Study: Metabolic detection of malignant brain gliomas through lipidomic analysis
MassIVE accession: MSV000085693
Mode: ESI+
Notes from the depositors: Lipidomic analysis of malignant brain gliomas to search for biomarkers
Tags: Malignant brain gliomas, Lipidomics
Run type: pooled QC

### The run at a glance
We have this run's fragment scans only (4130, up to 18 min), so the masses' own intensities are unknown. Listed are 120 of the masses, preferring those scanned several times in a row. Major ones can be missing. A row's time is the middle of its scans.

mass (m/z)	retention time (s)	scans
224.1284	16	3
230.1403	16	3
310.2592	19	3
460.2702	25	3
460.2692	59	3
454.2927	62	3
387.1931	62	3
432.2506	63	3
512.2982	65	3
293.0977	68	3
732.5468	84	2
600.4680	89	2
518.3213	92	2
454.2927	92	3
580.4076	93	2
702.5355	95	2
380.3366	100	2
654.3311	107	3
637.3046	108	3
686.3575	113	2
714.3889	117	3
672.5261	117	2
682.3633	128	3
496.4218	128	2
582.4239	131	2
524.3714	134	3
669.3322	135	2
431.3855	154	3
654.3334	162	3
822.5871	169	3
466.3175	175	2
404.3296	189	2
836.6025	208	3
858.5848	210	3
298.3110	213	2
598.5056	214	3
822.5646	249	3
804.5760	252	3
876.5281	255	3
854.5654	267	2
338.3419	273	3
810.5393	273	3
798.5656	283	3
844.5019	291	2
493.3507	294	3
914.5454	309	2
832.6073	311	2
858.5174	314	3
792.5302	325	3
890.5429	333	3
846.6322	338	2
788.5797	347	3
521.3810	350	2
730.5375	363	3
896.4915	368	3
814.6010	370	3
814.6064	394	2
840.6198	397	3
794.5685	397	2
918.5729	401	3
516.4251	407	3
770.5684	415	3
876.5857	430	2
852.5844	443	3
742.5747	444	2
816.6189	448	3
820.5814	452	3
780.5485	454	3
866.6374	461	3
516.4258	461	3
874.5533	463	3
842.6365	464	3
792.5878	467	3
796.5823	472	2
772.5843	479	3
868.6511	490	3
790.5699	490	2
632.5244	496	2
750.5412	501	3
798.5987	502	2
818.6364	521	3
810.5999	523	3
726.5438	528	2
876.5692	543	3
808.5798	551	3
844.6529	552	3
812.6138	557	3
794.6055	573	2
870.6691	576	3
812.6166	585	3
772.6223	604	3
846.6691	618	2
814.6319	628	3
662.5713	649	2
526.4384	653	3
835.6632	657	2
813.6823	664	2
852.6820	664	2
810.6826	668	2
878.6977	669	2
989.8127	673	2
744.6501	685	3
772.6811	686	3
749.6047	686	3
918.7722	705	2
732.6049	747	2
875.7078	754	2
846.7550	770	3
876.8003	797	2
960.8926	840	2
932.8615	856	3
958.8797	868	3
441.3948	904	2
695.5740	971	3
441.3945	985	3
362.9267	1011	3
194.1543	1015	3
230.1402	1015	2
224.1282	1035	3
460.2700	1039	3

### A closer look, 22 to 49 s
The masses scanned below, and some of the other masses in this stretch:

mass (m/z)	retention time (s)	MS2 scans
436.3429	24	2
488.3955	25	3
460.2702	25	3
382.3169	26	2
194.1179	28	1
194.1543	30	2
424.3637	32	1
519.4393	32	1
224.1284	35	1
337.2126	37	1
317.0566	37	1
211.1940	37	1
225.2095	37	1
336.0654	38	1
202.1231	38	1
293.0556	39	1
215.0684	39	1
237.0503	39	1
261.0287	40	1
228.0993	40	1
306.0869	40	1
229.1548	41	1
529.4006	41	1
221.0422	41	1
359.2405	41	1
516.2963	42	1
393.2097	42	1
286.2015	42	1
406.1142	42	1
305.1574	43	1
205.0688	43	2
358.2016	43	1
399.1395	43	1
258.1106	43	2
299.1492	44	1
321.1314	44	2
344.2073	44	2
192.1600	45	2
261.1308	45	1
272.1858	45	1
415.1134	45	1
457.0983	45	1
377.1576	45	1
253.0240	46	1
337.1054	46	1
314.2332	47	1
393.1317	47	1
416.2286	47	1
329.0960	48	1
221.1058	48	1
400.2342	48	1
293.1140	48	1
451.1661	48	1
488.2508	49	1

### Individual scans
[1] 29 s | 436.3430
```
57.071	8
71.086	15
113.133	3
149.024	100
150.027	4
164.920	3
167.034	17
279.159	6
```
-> Ion C26H46NO4+, likely [M+NH4]+ of C26H42O4; structure open. Confidence 0.93. Likely class: Benzene and substituted derivatives.
Candidates for C26H42O4 [M+NH4]+, with the chance of each:
11% Dinonyl phthalate, CCCCCCCCCOC(=O)c1ccccc1C(=O)OCCCCCCCCC
5% Octyl decyl phthalate, CCCCCCCCCCOC(=O)c1ccccc1C(=O)OCCCCCCCC
4% 1-O-heptyl 2-O-undecyl benzene-1,2-dicarboxylate, CCCCCCCCCCCOC(=O)c1ccccc1C(=O)OCCCCCCC
3% bis(2-ethylheptyl) benzene-1,2-dicarboxylate, CCCCCC(CC)COC(=O)c1ccccc1C(=O)OCC(CC)CCCCC
77% other
Peaks:
57.071: C4H9+
71.086: C5H11+
149.024: C8H5O3+
167.034: C8H7O4+
279.159: C16H23O4+ (loss of C10H23N)

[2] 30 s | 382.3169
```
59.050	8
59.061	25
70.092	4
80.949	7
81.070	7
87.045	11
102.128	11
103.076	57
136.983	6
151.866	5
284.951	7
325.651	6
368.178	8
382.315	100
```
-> Low-mass fragments fit 103.076 C5H11O2+, 102.128 C6H16N+, 87.045 C4H7O2+, 81.070 C6H9+, 59.061 C2H7N2+, 59.050 C3H7O+. Formula candidates: C20H40N5O2+ 0.19. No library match.

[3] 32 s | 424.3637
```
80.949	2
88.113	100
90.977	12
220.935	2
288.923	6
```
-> Best ion formula, uncertain: C22H50NO6+. Confidence 0.83. Likely class: Organooxygen compounds. This scan alone may not settle the call.

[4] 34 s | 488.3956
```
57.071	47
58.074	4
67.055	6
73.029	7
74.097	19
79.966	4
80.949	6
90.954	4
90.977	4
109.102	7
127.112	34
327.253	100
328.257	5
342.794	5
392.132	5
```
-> Best ion formula, uncertain: C27H54NO6+.
Peaks:
57.071: C4H9+
67.055: C5H7+
73.029: C3H5O2+
109.102: C8H13+
127.112: C8H15O+
327.253: C19H35O4+ (loss of C8H19NO2)

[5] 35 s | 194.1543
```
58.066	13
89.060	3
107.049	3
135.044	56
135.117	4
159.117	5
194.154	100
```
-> Ion C12H20NO+, likely [M+H]+ of C12H19NO; structure open.

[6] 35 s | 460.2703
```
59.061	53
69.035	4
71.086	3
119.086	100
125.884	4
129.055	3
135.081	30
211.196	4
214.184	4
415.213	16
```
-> Precursor loses C2H7N to 415.213. Low-mass fragments fit 119.086 C9H11+, 59.061 C2H7N2+. Formula candidates: C27H34N5O2+ 0.12. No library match.

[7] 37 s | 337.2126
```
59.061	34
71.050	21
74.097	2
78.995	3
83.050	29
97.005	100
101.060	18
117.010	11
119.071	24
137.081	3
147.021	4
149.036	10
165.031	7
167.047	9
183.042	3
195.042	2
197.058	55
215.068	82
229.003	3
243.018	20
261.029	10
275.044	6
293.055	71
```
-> Low-mass fragments fit 119.071 C5H11O3+, 83.050 C5H7O+, 71.050 C4H7O+, 59.061 C2H7N2+. Formula: undetermined. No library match.

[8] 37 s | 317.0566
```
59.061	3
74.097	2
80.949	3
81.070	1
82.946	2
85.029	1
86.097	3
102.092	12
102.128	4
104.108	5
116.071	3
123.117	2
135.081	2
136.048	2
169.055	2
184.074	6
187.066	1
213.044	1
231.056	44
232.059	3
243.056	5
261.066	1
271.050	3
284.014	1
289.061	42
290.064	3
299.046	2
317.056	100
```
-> Low-mass fragments fit 116.071 C5H10NO2+, 104.108 C5H14NO+, 102.128 C6H16N+, 86.097 C5H12N+, 74.097 C4H12N+, 59.061 C2H7N2+. Formula candidates: C12H15Cl2N4O2+ 0.29; C13H14N2NaO4S+ 0.16. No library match.

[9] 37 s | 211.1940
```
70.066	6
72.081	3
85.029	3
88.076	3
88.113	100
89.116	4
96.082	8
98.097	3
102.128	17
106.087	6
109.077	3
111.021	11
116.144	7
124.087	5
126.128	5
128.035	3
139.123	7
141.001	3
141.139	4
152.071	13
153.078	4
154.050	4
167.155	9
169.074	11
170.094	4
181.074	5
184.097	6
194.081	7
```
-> Low-mass fragments fit 167.155 C10H19N2+, 139.123 C8H15N2+, 126.128 C8H16N+, 116.144 C7H18N+, 102.128 C6H16N+, 96.082 C6H10N+, 88.113 C5H14N+, 70.066 C4H8N+. Formula: undetermined. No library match.

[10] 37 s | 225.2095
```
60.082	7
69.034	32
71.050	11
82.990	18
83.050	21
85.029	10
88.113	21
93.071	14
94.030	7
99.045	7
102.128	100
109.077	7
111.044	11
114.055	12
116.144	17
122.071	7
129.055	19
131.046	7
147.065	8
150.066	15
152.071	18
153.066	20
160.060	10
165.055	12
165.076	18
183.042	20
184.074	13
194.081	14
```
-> Low-mass fragments fit 116.144 C7H18N+, 109.077 C6H9N2+, 102.128 C6H16N+, 88.113 C5H14N+, 60.082 C3H10N+. Formula: undetermined. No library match.

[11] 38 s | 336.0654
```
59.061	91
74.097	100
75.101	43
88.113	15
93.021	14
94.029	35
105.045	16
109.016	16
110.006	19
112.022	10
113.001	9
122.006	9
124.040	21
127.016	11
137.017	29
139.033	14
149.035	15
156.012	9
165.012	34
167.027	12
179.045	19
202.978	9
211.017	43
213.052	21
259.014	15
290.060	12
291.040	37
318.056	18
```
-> Ion C14H14N3O5S+, likely [M+H]+ of C14H13N3O5S; structure open. Confidence 0.75.
Peaks:
59.061: C2H7N2+
93.021: C5H3NO+•
94.029: C5H4NO+
105.045: C6H5N2+
109.016: C5H3NO2+•
110.006: C5H4NS+
112.022: C5H6NS+
122.006: C6H4NS+
124.040: C6H6NO2+
137.017: C6H5N2S+ (loss of C8H9NO5)
139.033: C6H7N2S+ (loss of C8H7NO5)
149.035: C7H5N2O2+ (loss of C7H9NO3S)
156.012: C6H6NO2S+ (loss of C8H8N2O3)
165.012: C7H5N2OS+ (loss of C7H9NO4)
167.027: C7H7N2OS+ (loss of C7H7NO4)
179.045: C8H7N2O3+ (loss of C6H7NO2S)
202.978: C5H3N2O5S+ (loss of C9H11N)
211.017: C8H7N2O3S+ (loss of C6H7NO2)
213.052: C8H9N2O5+ (loss of C6H5NS)
290.060: C13H12N3O3S+ (loss of CH2O2)
318.056: C14H12N3O4S+ (loss of H2O)

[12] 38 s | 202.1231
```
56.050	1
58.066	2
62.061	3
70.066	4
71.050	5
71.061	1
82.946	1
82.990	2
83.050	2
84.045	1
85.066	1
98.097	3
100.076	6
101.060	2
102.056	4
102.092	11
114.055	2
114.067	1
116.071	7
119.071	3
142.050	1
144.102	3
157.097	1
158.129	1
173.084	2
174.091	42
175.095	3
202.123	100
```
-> Ion C13H16NO+, likely [M+H]+ of C13H15NO; structure open. Confidence 0.81. Likely class: Quinolines and derivatives.
Candidates for C13H15NO [M+H]+, with the chance of each:
30% 6-ethoxy-2,4-dimethylquinoline, CCOc1ccc2nc(C)cc(C)c2c1
70% other
Peaks:
62.061: C2H8NO+ (loss of C11H8)
70.066: C4H8N+ (loss of C9H8O)
71.050: C4H7O+ (loss of C9H9N)
83.050: C5H7O+ (loss of C8H9N)
98.097: C6H12N+ (loss of C7H4O)
100.076: C5H10NO+ (loss of C8H6)
102.092: C5H12NO+ (loss of C8H4)
174.091: C11H12NO+ (loss of C2H4)
202.123: C13H16NO+ (precursor)

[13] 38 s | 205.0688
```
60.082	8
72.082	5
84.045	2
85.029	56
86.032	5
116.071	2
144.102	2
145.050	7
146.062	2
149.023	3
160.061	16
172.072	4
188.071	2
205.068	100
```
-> Likely Mannitol, OCC(O)C(O)C(O)C(O)CO or a close isomer (C6H14O6, [M+Na]+). Confidence 0.87. Likely class: Organooxygen compounds. This scan alone may not settle the call.
Peaks:
85.029: C4H5O2+
145.050: C6H9O4+
205.068: C6H14NaO6+ (precursor)

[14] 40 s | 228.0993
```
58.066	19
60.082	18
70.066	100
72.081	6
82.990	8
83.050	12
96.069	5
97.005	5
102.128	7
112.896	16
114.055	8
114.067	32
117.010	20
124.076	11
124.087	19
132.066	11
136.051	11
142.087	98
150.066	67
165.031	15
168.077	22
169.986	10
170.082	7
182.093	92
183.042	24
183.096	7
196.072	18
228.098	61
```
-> Ion C9H14N3O4+, likely [M+H]+ of C9H13N3O4; structure open. Confidence 0.82.
Peaks:
58.066: C3H8N+ (loss of C6H6N2O4)
60.082: C3H10N+ (loss of C6H4N2O4)
70.066: C4H8N+ (loss of C5H6N2O4)
72.081: C4H10N+ (loss of C5H4N2O4)
83.050: C5H7O+ (loss of C4H7N3O3)
114.055: C5H8NO2+ (loss of C4H6N2O2)
114.067: C4H8N3O+ (loss of C5H6O3)
124.076: C7H10NO+ (loss of C2H4N2O3)
124.087: C6H10N3+ (loss of C3H4O4)
132.066: C5H10NO3+ (loss of C4H4N2O)
136.051: C6H6N3O+ (loss of C3H8O3)
142.087: C7H12NO2+ (loss of C2H2N2O2)
150.066: C7H8N3O+ (loss of C2H6O3)
168.077: C7H10N3O2+ (loss of C2H4O2)
182.093: C8H12N3O2+ (loss of CH2O2)
183.042: C7H7N2O4+ (loss of C2H7N)
196.072: C8H10N3O3+ (loss of CH4O)
228.098: C9H14N3O4+ (precursor)

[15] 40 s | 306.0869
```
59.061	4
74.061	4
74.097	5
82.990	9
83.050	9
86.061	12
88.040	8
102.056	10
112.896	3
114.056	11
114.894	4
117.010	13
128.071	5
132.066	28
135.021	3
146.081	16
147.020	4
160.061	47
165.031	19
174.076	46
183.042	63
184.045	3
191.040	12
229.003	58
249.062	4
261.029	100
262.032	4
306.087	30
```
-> Low-mass fragments fit 146.081 C6H12NO3+, 132.066 C5H10NO3+, 114.056 C5H8NO2+, 102.056 C4H8NO2+, 88.040 C3H6NO2+, 86.061 C4H8NO+, 83.050 C5H7O+, 74.097 C4H12N+. Formula: undetermined. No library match.

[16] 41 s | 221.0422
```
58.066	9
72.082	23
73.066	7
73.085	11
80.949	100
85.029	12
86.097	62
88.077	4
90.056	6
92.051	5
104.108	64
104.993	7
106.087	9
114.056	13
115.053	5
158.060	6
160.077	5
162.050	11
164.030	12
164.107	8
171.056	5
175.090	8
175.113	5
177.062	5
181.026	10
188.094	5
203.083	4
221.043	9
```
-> Appears at about the same time as scan 13, and together they fit one molecule, C6H14O6, as [M+Na]+ there and [M+K]+ here. Going by this scan only: Low-mass fragments fit 90.056 C3H8NO2+, 85.029 C4H5O2+, 72.082 C4H10N+. Formula: undetermined. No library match.

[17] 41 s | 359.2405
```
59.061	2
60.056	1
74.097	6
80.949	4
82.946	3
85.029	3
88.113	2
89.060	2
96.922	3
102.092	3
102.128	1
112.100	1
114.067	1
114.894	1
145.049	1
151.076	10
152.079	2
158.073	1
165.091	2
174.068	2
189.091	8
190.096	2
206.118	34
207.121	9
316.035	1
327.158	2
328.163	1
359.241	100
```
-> Best ion formula, uncertain: C17H36NaO6+. Another ion of the same compound would help confirm this.

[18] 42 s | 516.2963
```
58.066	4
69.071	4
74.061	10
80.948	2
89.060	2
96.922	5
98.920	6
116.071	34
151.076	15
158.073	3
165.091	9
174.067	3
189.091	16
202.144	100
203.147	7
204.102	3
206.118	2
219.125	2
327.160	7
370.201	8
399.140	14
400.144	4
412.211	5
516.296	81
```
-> [M]+ of C29H42NO7, probably COc1ccc(CC2c3cc(OC)c(OC)cc3CC[N+]2(C)CCC(=O)OCCCCCO)cc1OC. Confidence 0.75. Likely class: Isoquinolines and derivatives.
Candidates for C29H42NO7 [M]+, with the chance of each:
75% COc1ccc(CC2c3cc(OC)c(OC)cc3CC[N+]2(C)CCC(=O)OCCCCCO)cc1OC
25% other
Peaks:
58.066: C3H8N+
74.061: C3H8NO+
116.071: C5H10NO2+
151.076: C9H11O2+ (*Cc1ccc(OC)c(OC)c1)
165.091: C10H13O2+
189.091: C12H13O2+
202.144: C10H20NO3+
327.160: C20H23O4+ (loss of C9H19NO3)
370.201: C22H28NO4+ (loss of C7H14O3)
412.211: C24H30NO5+ (loss of C5H12O2)
516.296: C29H42NO7+ (precursor)

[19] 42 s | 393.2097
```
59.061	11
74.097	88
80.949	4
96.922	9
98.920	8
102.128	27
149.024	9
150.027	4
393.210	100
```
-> Low-mass fragments fit 102.128 C6H16N+, 74.097 C4H12N+, 59.061 C2H7N2+. Formula candidates: C14H29N6O7+ 0.15. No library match.

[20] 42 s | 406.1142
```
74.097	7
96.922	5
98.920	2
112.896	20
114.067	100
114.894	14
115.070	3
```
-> Low-mass fragments fit 74.097 C4H12N+. Formula: undetermined. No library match.

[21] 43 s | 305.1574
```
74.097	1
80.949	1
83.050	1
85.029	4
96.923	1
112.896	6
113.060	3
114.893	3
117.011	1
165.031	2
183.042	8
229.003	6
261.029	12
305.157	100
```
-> Low-mass fragments fit 85.029 C4H5O2+, 83.050 C5H7O+, 74.097 C4H12N+. Formula: undetermined. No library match.

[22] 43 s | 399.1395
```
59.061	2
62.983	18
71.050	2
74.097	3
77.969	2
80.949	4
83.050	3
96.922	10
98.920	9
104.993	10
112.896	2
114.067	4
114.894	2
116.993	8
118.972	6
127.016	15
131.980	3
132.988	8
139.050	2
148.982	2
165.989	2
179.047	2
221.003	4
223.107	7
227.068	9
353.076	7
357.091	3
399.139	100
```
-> Precursor loses C6H8O6 to 223.107. Low-mass fragments fit 139.050 C6H7N2O2+, 83.050 C5H7O+, 74.097 C4H12N+, 71.050 C4H7O+, 59.061 C2H7N2+. Formula: undetermined. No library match.

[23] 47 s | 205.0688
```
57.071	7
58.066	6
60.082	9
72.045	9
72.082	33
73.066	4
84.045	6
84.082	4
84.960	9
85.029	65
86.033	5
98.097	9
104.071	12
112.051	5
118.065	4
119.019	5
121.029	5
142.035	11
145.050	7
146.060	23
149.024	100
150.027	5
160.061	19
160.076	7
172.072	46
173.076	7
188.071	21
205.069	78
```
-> Best ion formula, uncertain: C6H14NaO6+.

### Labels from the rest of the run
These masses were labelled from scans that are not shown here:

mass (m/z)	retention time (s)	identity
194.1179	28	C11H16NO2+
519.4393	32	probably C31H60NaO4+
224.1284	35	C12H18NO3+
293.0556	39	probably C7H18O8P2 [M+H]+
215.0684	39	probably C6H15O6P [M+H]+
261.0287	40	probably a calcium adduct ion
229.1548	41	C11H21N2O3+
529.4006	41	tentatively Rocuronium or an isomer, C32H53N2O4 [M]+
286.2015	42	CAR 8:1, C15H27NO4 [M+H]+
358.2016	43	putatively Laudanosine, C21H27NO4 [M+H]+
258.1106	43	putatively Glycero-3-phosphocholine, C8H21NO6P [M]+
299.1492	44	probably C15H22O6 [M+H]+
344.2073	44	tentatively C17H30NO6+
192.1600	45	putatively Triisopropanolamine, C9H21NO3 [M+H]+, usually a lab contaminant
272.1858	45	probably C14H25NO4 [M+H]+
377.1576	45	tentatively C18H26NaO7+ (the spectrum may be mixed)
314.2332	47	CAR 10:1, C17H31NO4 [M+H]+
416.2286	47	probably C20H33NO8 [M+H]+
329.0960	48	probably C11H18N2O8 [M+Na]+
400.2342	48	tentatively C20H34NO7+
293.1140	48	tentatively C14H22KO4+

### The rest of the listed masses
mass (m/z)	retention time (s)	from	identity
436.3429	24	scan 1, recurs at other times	probably C26H42O4 [M+NH4]+ (perhaps background, or a peak's tail)
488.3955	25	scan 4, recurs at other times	tentatively C27H54NO6+ (perhaps background, or a peak's tail)
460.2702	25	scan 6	no label
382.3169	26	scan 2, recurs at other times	no label (perhaps background, or a peak's tail)
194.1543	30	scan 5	probably C12H19NO [M+H]+
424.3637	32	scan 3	tentatively C22H50NO6+
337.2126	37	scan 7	no label
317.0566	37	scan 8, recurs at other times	no label (perhaps background, or a peak's tail)
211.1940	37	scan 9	no label
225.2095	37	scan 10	no label
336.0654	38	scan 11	probably C14H13N3O5S [M+H]+
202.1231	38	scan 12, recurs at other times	probably C13H15NO [M+H]+ (perhaps background, or a peak's tail)
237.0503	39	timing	probably [M+Na]+ of the molecule that gives 215.0684 (C6H15O6P)
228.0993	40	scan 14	probably C9H13N3O4 [M+H]+
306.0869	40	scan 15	no label
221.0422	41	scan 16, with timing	probably [M+K]+ of the molecule that gives 205.0688 (likely Mannitol or an isomer)
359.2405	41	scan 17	tentatively C17H36NaO6+
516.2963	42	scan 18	likely COc1ccc(CC2c3cc(OC)c(OC)cc3CC[N+]2(C)CCC(=O)OCCCCCO)cc1OC, C29H42NO7 [M]+
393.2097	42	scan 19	no label
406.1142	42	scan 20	no label
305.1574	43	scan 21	no label
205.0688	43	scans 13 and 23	likely Mannitol or an isomer, C6H14O6 [M+Na]+
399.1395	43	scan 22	no label
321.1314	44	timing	probably [M+Na]+ of the molecule that gives 299.1492 (C15H22O6)
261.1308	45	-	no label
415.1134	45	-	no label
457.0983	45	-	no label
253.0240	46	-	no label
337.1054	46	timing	probably [M+K]+ of the molecule that gives 299.1492 (C15H22O6)
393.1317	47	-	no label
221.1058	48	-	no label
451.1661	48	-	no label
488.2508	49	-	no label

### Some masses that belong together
- At 39 s, 2 masses probably come from one molecule, C6H15O6P: 215.0684 [M+H]+ and 237.0503 [M+Na]+.
- At 43 s, 2 masses probably come from one molecule, likely Mannitol or an isomer (C6H14O6): 205.0688 [M+Na]+ and 221.0422 [M+K]+.
- At 44 s, 3 masses probably come from one molecule, C15H22O6: 299.1492 [M+H]+, 321.1314 [M+Na]+ and 337.1054 [M+K]+.